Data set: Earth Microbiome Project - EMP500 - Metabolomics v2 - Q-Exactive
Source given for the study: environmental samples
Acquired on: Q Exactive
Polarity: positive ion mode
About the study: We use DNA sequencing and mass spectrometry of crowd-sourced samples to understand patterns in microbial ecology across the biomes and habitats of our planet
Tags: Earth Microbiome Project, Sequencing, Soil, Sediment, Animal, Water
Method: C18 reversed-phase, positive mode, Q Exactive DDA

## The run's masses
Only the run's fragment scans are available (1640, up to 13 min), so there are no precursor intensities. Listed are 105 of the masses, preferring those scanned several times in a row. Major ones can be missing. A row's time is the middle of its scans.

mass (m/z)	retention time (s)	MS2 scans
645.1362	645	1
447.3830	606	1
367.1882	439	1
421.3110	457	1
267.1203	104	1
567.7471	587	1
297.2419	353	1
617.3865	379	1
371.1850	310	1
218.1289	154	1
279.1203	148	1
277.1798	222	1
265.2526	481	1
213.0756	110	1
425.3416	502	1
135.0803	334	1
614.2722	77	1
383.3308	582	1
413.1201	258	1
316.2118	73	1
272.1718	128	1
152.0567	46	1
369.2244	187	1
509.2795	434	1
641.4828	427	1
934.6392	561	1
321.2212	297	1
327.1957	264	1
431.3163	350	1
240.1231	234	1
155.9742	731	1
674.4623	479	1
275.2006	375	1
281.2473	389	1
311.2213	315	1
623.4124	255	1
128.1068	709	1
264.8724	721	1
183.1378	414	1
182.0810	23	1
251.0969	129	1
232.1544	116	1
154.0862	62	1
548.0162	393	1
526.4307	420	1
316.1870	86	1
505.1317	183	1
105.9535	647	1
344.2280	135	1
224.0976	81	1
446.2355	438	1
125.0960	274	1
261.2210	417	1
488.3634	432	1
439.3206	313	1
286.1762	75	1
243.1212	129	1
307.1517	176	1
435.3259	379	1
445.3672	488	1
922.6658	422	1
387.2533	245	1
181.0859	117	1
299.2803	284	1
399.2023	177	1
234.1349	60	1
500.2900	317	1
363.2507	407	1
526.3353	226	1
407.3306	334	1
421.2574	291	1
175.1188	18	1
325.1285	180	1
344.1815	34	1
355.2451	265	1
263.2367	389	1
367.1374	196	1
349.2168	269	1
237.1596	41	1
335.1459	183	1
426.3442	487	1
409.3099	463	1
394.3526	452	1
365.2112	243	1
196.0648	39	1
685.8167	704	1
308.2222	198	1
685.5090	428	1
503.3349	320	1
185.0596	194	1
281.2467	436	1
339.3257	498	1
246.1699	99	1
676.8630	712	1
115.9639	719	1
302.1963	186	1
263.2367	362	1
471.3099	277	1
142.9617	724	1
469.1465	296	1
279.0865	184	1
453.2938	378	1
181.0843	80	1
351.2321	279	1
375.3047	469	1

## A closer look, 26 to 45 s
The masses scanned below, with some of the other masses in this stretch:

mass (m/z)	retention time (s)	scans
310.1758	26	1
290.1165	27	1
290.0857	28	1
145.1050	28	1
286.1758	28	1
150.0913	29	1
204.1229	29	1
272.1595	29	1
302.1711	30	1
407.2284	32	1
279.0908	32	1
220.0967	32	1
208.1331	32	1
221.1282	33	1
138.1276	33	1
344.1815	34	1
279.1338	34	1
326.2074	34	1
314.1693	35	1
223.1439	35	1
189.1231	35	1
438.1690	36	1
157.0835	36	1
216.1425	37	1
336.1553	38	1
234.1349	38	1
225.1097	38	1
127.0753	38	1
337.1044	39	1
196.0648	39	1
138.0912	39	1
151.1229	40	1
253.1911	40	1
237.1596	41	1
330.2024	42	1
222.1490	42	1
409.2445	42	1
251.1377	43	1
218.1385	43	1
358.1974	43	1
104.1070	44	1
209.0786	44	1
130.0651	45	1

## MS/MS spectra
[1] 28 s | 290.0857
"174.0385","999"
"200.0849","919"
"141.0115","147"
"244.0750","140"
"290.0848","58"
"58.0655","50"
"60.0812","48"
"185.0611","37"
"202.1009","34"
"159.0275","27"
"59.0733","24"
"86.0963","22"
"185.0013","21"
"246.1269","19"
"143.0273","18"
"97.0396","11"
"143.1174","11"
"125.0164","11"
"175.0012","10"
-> Composition C10H13N5NaO4+; not identified further. Another ion of the same compound would help confirm this. Much of the strong signal is not assigned to this ion.

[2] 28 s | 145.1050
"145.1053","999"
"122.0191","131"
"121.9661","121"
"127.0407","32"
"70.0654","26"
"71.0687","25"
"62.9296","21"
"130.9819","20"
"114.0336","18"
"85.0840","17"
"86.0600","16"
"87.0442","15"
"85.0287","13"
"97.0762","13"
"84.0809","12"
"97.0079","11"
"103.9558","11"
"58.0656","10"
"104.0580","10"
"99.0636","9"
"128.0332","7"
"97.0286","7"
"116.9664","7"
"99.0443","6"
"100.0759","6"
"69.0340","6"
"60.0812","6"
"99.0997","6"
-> Losses from the precursor: C2H4O2 to 85.0840. No confident formula. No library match.

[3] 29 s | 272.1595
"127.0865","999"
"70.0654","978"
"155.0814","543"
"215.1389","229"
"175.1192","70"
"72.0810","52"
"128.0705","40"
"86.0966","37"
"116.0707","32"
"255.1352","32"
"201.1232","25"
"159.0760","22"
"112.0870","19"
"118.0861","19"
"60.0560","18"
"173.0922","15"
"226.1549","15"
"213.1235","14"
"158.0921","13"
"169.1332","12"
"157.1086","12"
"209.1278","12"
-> [M+H]+ of C12H21N3O4; a weak lead is Gly-Pro-Val, CC(C)C(NC(=O)C1CCCN1C(=O)CN)C(=O)O or something close to it. Likely class: Polypeptides.
Assigned peaks: m/z 70.0654 C4H8N+; m/z 72.0810 C4H10N+; m/z 127.0865 C6H11N2O+; m/z 128.0705 C6H10NO2+; m/z 155.0814 C7H11N2O2+; m/z 215.1389 C10H19N2O3+

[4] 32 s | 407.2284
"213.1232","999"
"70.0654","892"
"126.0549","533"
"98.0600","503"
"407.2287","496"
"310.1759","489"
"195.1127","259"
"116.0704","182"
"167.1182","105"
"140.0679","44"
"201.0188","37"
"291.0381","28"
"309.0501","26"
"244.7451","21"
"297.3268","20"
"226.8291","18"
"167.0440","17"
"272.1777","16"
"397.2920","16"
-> Likely formula C20H30N4O5 ([M+H]+, ion C20H31N4O5+).
Structure candidates for C20H30N4O5 [M+H]+, most likely first: O=C(O)C1CCCN1C(=O)C1CCCN1C(=O)C1CCCN1C(=O)C1CCCN1 (in silico): 0.22; O=C(OC(=O)C1CCCN1C(=O)C1CCCN1)C1CCCN1C(=O)C1CCCN1: 0.04; none of these: 0.74
Assigned peaks: m/z 70.0654 C4H8N+; m/z 98.0600 C5H8NO+; m/z 116.0704 C5H10NO2+; m/z 126.0549 C6H8NO2+; m/z 167.1182 C9H15N2O+; m/z 195.1127 C10H15N2O2+; m/z 213.1232 C10H17N2O3+; m/z 310.1759 C15H24N3O4+; m/z 407.2287 precursor

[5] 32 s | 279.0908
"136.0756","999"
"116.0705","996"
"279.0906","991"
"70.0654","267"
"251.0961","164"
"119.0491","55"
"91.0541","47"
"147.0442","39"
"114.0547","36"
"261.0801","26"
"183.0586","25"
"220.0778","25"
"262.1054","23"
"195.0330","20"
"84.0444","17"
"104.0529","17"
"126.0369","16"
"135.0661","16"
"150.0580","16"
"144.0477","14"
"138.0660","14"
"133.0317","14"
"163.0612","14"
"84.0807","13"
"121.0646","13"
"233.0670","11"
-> Formula only (level 4): C12H14N4O2S, [M+H]+.
Assigned peaks: m/z 70.0654 C4H8N+; m/z 91.0541 C7H7+; m/z 116.0705 C5H10NO2+; m/z 119.0491 C8H7O+; m/z 136.0756 C8H10NO+; m/z 251.0961 C11H15N4OS+; m/z 279.0906 precursor

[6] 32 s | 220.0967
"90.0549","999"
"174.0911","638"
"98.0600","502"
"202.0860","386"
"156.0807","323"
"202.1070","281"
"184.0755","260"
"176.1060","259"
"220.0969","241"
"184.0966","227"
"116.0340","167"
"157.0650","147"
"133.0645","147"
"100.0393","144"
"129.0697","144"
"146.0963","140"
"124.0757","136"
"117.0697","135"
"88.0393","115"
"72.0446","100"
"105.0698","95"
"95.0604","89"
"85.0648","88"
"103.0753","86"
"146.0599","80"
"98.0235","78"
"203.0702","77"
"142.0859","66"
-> Composition C12H14NO3+; not identified further.
Assigned peaks: m/z 72.0446 C3H6NO+; m/z 85.0648 C5H9O+; m/z 88.0393 C3H6NO2+; m/z 90.0549 C3H8NO2+; m/z 98.0235 C4H4NO2+; m/z 98.0600 C5H8NO+; m/z 100.0393 C4H6NO2+; m/z 105.0698 C8H9+; m/z 116.0340 C4H6NO3+; m/z 117.0697 C9H9+; m/z 124.0757 C7H10NO+; m/z 129.0697 C10H9+; m/z 133.0645 C9H9O+; m/z 146.0599 C9H8NO+; m/z 146.0963 C10H12N+; m/z 156.0807 C11H10N+; m/z 157.0650 C11H9O+; m/z 174.0911 C11H12NO+; m/z 176.1060 C11H14NO+; m/z 184.0755 C12H10NO+; m/z 202.0860 C12H12NO2+; m/z 203.0702 C12H11O3+; m/z 220.0969 precursor

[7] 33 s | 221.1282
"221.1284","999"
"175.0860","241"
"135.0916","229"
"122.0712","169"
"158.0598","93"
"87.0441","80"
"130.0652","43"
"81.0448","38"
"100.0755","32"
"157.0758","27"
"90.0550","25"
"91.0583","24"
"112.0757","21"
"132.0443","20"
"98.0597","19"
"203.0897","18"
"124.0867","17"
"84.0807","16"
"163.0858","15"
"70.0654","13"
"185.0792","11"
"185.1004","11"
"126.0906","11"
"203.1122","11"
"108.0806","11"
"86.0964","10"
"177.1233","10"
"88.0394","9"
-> Best ion formula, uncertain: C12H17N2O2+.
Assigned peaks: m/z 70.0654 C4H8N+; m/z 81.0448 C4H5N2+; m/z 84.0807 C5H10N+; m/z 86.0964 C5H12N+; m/z 87.0441 C4H7O2+; m/z 90.0550 C3H8NO2+; m/z 98.0597 C5H8NO+; m/z 100.0755 C5H10NO+; m/z 108.0806 C7H10N+; m/z 112.0757 C6H10NO+; m/z 126.0906 C7H12NO+; m/z 130.0652 C9H8N+; m/z 132.0443 C8H6NO+; m/z 135.0916 C8H11N2+; m/z 157.0758 C10H9N2+; m/z 158.0598 C10H8NO+; m/z 163.0858 C9H11N2O+; m/z 175.0860 C10H11N2O+; m/z 221.1284 precursor

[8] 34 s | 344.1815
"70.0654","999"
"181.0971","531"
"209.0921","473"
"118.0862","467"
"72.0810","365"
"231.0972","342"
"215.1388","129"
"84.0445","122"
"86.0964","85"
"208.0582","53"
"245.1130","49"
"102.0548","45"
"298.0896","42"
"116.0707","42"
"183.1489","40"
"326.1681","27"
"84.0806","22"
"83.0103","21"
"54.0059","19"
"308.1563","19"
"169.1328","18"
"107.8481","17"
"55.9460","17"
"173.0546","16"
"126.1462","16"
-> Likely formula C15H25N3O6 ([M+H]+, ion C15H26N3O6+).
Structure candidates for C15H25N3O6 [M+H]+, most likely first: Glu-Pro-Val, CC(C)C(NC(=O)C1CCCN1C(=O)C(N)CCC(=O)O)C(=O)O: 0.25; Glu-Val-Pro, CC(C)C(NC(=O)C(N)CCC(=O)O)C(=O)N1CCCC1C(=O)O: 0.12; none of these: 0.63
Assigned peaks: m/z 70.0654 C4H8N+; m/z 72.0810 C4H10N+; m/z 84.0445 C4H6NO+; m/z 86.0964 C5H12N+; m/z 102.0548 C4H8NO2+; m/z 116.0707 C5H10NO2+; m/z 118.0862 C5H12NO2+; m/z 181.0971 C9H13N2O2+; m/z 209.0921 C10H13N2O3+; m/z 215.1388 C10H19N2O3+; m/z 231.0972 C9H15N2O5+; m/z 245.1130 C10H17N2O5+

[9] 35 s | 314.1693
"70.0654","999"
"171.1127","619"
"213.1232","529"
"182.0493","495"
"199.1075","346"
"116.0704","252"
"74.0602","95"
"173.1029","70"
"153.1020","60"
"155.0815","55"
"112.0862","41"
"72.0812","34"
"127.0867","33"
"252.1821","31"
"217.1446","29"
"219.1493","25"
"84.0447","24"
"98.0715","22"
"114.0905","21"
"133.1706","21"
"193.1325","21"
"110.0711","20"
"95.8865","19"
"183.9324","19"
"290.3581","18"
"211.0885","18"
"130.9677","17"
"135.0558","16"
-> Likely Thr-Pro-Pro, CC(O)C(N)C(=O)N1CCCC1C(=O)N1CCCC1C(=O)O or a close isomer (C14H23N3O5, [M+H]+). Likely class: Polypeptides.
Assigned peaks: m/z 70.0654 C4H8N+; m/z 74.0602 C3H8NO+; m/z 112.0862 C5H10N3+; m/z 116.0704 C5H10NO2+; m/z 153.1020 C8H13N2O+; m/z 155.0815 C7H11N2O2+; m/z 171.1127 C8H15N2O2+; m/z 199.1075 C9H15N2O3+; m/z 213.1232 C10H17N2O3+

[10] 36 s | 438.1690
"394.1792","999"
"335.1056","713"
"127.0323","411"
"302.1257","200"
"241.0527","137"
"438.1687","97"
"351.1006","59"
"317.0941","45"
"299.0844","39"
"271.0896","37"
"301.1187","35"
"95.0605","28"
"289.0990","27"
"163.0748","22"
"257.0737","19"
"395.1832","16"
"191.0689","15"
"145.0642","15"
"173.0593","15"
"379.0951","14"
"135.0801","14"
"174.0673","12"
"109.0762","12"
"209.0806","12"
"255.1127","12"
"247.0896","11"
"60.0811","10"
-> Losses from the precursor: CO2 to 394.1792. Tentative formulas, best first: C20H28N3O6S+ 0.48. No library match.

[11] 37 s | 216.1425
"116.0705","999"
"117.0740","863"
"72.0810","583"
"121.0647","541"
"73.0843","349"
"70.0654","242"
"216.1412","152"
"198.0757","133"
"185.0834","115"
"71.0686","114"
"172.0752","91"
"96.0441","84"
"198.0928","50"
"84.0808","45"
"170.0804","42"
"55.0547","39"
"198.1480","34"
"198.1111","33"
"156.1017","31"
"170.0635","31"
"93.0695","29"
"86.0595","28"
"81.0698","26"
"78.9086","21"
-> Likely Valylproline, CC(C)C(N)C(=O)N1CCCC1C(=O)O or a close isomer (C10H18N2O3, [M+H]+). Likely class: Carboxylic acids and derivatives. What was isolated is the M+1 isotope of that ion.

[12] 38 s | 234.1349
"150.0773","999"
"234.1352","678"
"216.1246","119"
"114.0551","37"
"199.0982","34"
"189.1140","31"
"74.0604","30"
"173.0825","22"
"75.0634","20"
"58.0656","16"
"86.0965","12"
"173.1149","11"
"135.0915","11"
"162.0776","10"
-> Likely formula C11H15N5O ([M+H]+, ion C11H16N5O+). Likely class: Imidazopyrimidines.
Assigned peaks: m/z 150.0773 C6H8N5+; m/z 216.1246 C11H14N5+; m/z 234.1352 precursor

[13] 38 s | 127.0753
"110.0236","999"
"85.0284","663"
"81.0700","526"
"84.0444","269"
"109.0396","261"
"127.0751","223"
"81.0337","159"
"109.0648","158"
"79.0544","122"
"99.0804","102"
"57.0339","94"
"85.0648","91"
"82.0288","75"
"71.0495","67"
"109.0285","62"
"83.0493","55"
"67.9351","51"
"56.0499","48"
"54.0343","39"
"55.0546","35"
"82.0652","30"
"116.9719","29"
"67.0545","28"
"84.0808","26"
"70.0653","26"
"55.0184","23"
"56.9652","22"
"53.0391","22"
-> Composition C7H11O2+; not identified further.
Assigned peaks: m/z 57.0339 C3H5O+; m/z 71.0495 C4H7O+; m/z 79.0544 C6H7+; m/z 81.0337 C5H5O+; m/z 81.0700 C6H9+; m/z 83.0493 C5H7O+; m/z 85.0284 C4H5O2+; m/z 85.0648 C5H9O+; m/z 99.0804 C6H11O+; m/z 109.0648 C7H9O+; m/z 127.0751 precursor

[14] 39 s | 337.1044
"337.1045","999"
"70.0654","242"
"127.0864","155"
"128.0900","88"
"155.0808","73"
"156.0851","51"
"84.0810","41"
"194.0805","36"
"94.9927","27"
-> Fragments with one fitting formula: 127.0864 C6H11N2O+, 84.0810 C5H10N+, 70.0654 C4H8N+. No confident formula. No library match.

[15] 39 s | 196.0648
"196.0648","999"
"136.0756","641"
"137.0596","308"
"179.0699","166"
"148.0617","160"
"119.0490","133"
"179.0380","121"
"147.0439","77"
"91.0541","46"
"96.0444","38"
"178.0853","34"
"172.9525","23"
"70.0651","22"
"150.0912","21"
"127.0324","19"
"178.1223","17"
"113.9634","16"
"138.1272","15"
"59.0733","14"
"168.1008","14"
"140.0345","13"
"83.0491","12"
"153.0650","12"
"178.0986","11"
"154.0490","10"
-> Losses from the precursor: NH3 to 179.0380, CH4S to 148.0617. Fragments with one fitting formula: 148.0617 C6H6N5+, 136.0756 C8H10NO+, 91.0541 C7H7+. No confident formula. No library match.

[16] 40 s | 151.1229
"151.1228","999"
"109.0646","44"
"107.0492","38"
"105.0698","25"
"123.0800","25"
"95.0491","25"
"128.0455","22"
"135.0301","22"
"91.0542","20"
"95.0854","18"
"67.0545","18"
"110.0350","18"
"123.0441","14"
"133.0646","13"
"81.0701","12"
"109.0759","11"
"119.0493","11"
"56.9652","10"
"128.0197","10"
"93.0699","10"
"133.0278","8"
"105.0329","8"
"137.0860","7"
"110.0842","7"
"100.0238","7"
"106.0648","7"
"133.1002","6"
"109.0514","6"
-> Best ion formula, uncertain: C9H15N2+.

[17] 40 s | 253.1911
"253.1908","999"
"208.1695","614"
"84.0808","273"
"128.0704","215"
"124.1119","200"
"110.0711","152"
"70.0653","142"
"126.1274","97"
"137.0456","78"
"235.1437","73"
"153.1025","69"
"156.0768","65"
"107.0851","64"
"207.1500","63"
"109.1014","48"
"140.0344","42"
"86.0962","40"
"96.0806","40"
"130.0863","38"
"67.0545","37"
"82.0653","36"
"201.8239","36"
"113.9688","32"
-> Best ion formula, uncertain: C14H25N2O2+.
Assigned peaks: m/z 67.0545 C5H7+; m/z 70.0653 C4H8N+; m/z 82.0653 C5H8N+; m/z 84.0808 C5H10N+; m/z 86.0962 C5H12N+; m/z 96.0806 C6H10N+; m/z 107.0851 C8H11+; m/z 109.1014 C8H13+; m/z 124.1119 C8H14N+; m/z 126.1274 C8H16N+; m/z 128.0704 C6H10NO2+; m/z 130.0863 C6H12NO2+; m/z 153.1025 C8H13N2O+; m/z 207.1500 C12H19N2O+; m/z 208.1695 C13H22NO+; m/z 253.1908 precursor

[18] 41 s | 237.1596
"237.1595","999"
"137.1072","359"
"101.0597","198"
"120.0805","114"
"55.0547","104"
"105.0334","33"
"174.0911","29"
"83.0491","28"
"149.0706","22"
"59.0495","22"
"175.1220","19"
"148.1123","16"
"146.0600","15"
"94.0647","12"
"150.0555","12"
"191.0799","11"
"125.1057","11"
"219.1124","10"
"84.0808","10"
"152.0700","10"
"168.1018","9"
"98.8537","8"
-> Composition C13H21N2O2+; not identified further.
Assigned peaks: m/z 55.0547 C4H7+; m/z 59.0495 C3H7O+; m/z 83.0491 C5H7O+; m/z 101.0597 C5H9O2+; m/z 105.0334 C7H5O+; m/z 120.0805 C8H10N+; m/z 137.1072 C8H13N2+; m/z 148.1123 C10H14N+; m/z 149.0706 C8H9N2O+; m/z 174.0911 C11H12NO+; m/z 175.1220 C11H15N2+; m/z 237.1595 precursor

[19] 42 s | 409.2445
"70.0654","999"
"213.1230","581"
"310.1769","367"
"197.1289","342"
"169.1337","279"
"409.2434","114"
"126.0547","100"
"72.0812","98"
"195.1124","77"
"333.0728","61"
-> Likely formula C20H32N4O5 ([M+H]+, ion C20H33N4O5+).
Structure candidates for C20H32N4O5 [M+H]+, most likely first: CC(C)C(N)C(=O)N1CCCC1C(=O)N1CCCC1C(=O)N1CCCC1C(=O)O (in silico): 0.22; none of these: 0.78
Assigned peaks: m/z 70.0654 C4H8N+; m/z 72.0812 C4H10N+; m/z 126.0547 C6H8NO2+; m/z 169.1337 C9H17N2O+; m/z 195.1124 C10H15N2O2+; m/z 197.1289 C10H17N2O2+; m/z 213.1230 C10H17N2O3+; m/z 409.2434 precursor

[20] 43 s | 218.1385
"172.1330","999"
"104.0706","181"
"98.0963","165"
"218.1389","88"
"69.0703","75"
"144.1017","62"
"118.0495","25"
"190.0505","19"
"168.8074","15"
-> Composition C10H20NO4+; not identified further.
Assigned peaks: m/z 69.0703 C5H9+; m/z 98.0963 C6H12N+; m/z 104.0706 C4H10NO2+; m/z 144.1017 C7H14NO2+; m/z 172.1330 C9H18NO2+; m/z 218.1389 precursor

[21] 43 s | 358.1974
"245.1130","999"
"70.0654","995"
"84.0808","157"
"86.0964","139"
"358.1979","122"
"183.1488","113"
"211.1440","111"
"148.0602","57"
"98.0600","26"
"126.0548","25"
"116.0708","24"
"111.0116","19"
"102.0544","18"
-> [M+H]+ of C16H27N3O6; a weak lead is Ile-Pro-Glu, CCC(C)C(N)C(=O)N1CCCC1C(=O)NC(CCC(=O)O)C(=O)O or something close to it.
Structure candidates for C16H27N3O6 [M+H]+, most likely first: Ile-Pro-Glu, CCC(C)C(N)C(=O)N1CCCC1C(=O)NC(CCC(=O)O)C(=O)O: 0.07; Leu-Pro-Glu, CC(C)CC(N)C(=O)N1CCCC1C(=O)NC(CCC(=O)O)C(=O)O: 0.07; none of these: 0.86
Assigned peaks: m/z 70.0654 C4H8N+; m/z 84.0808 C5H10N+; m/z 86.0964 C5H12N+; m/z 148.0602 C5H10NO4+; m/z 183.1488 C10H19N2O+; m/z 211.1440 C11H19N2O2+; m/z 245.1130 C10H17N2O5+; m/z 358.1979 precursor

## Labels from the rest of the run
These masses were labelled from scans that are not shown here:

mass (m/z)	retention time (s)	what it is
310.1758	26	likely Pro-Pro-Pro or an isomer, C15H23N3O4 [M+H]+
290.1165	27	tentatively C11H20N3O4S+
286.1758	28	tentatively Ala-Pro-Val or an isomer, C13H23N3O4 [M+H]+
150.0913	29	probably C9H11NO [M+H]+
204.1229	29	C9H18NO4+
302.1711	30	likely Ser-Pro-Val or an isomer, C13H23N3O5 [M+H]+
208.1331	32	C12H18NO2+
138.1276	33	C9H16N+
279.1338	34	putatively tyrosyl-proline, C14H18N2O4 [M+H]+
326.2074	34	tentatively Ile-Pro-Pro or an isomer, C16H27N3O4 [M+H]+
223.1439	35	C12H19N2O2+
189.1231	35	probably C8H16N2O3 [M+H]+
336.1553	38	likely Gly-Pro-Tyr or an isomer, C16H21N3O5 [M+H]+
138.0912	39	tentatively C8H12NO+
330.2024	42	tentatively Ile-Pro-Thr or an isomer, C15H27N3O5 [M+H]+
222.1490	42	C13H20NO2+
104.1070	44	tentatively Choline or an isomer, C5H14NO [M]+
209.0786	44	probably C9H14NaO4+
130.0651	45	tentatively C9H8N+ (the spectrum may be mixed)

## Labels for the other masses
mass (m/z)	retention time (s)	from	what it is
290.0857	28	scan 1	probably C10H13N5NaO4+ (the spectrum may be mixed)
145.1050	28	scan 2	unassigned
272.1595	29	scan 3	tentatively Gly-Pro-Val or an isomer, C12H21N3O4 [M+H]+
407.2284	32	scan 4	probably C20H30N4O5 [M+H]+
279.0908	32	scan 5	probably C12H14N4O2S [M+H]+
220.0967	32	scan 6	C12H14NO3+
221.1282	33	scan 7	tentatively C12H17N2O2+
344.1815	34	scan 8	probably C15H25N3O6 [M+H]+
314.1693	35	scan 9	likely Thr-Pro-Pro or an isomer, C14H23N3O5 [M+H]+
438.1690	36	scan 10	unassigned
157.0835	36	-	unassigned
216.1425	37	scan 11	perhaps an isotope peak of C10H19N2O3+
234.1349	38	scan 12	probably C11H15N5O [M+H]+
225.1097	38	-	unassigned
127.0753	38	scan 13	C7H11O2+
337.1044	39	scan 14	unassigned
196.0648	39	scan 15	unassigned
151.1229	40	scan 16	tentatively C9H15N2+
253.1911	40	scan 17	tentatively C14H25N2O2+
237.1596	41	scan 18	C13H21N2O2+
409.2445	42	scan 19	probably C20H32N4O5 [M+H]+
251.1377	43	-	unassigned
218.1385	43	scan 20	C10H20NO4+
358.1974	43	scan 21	tentatively Ile-Pro-Glu or an isomer, C16H27N3O6 [M+H]+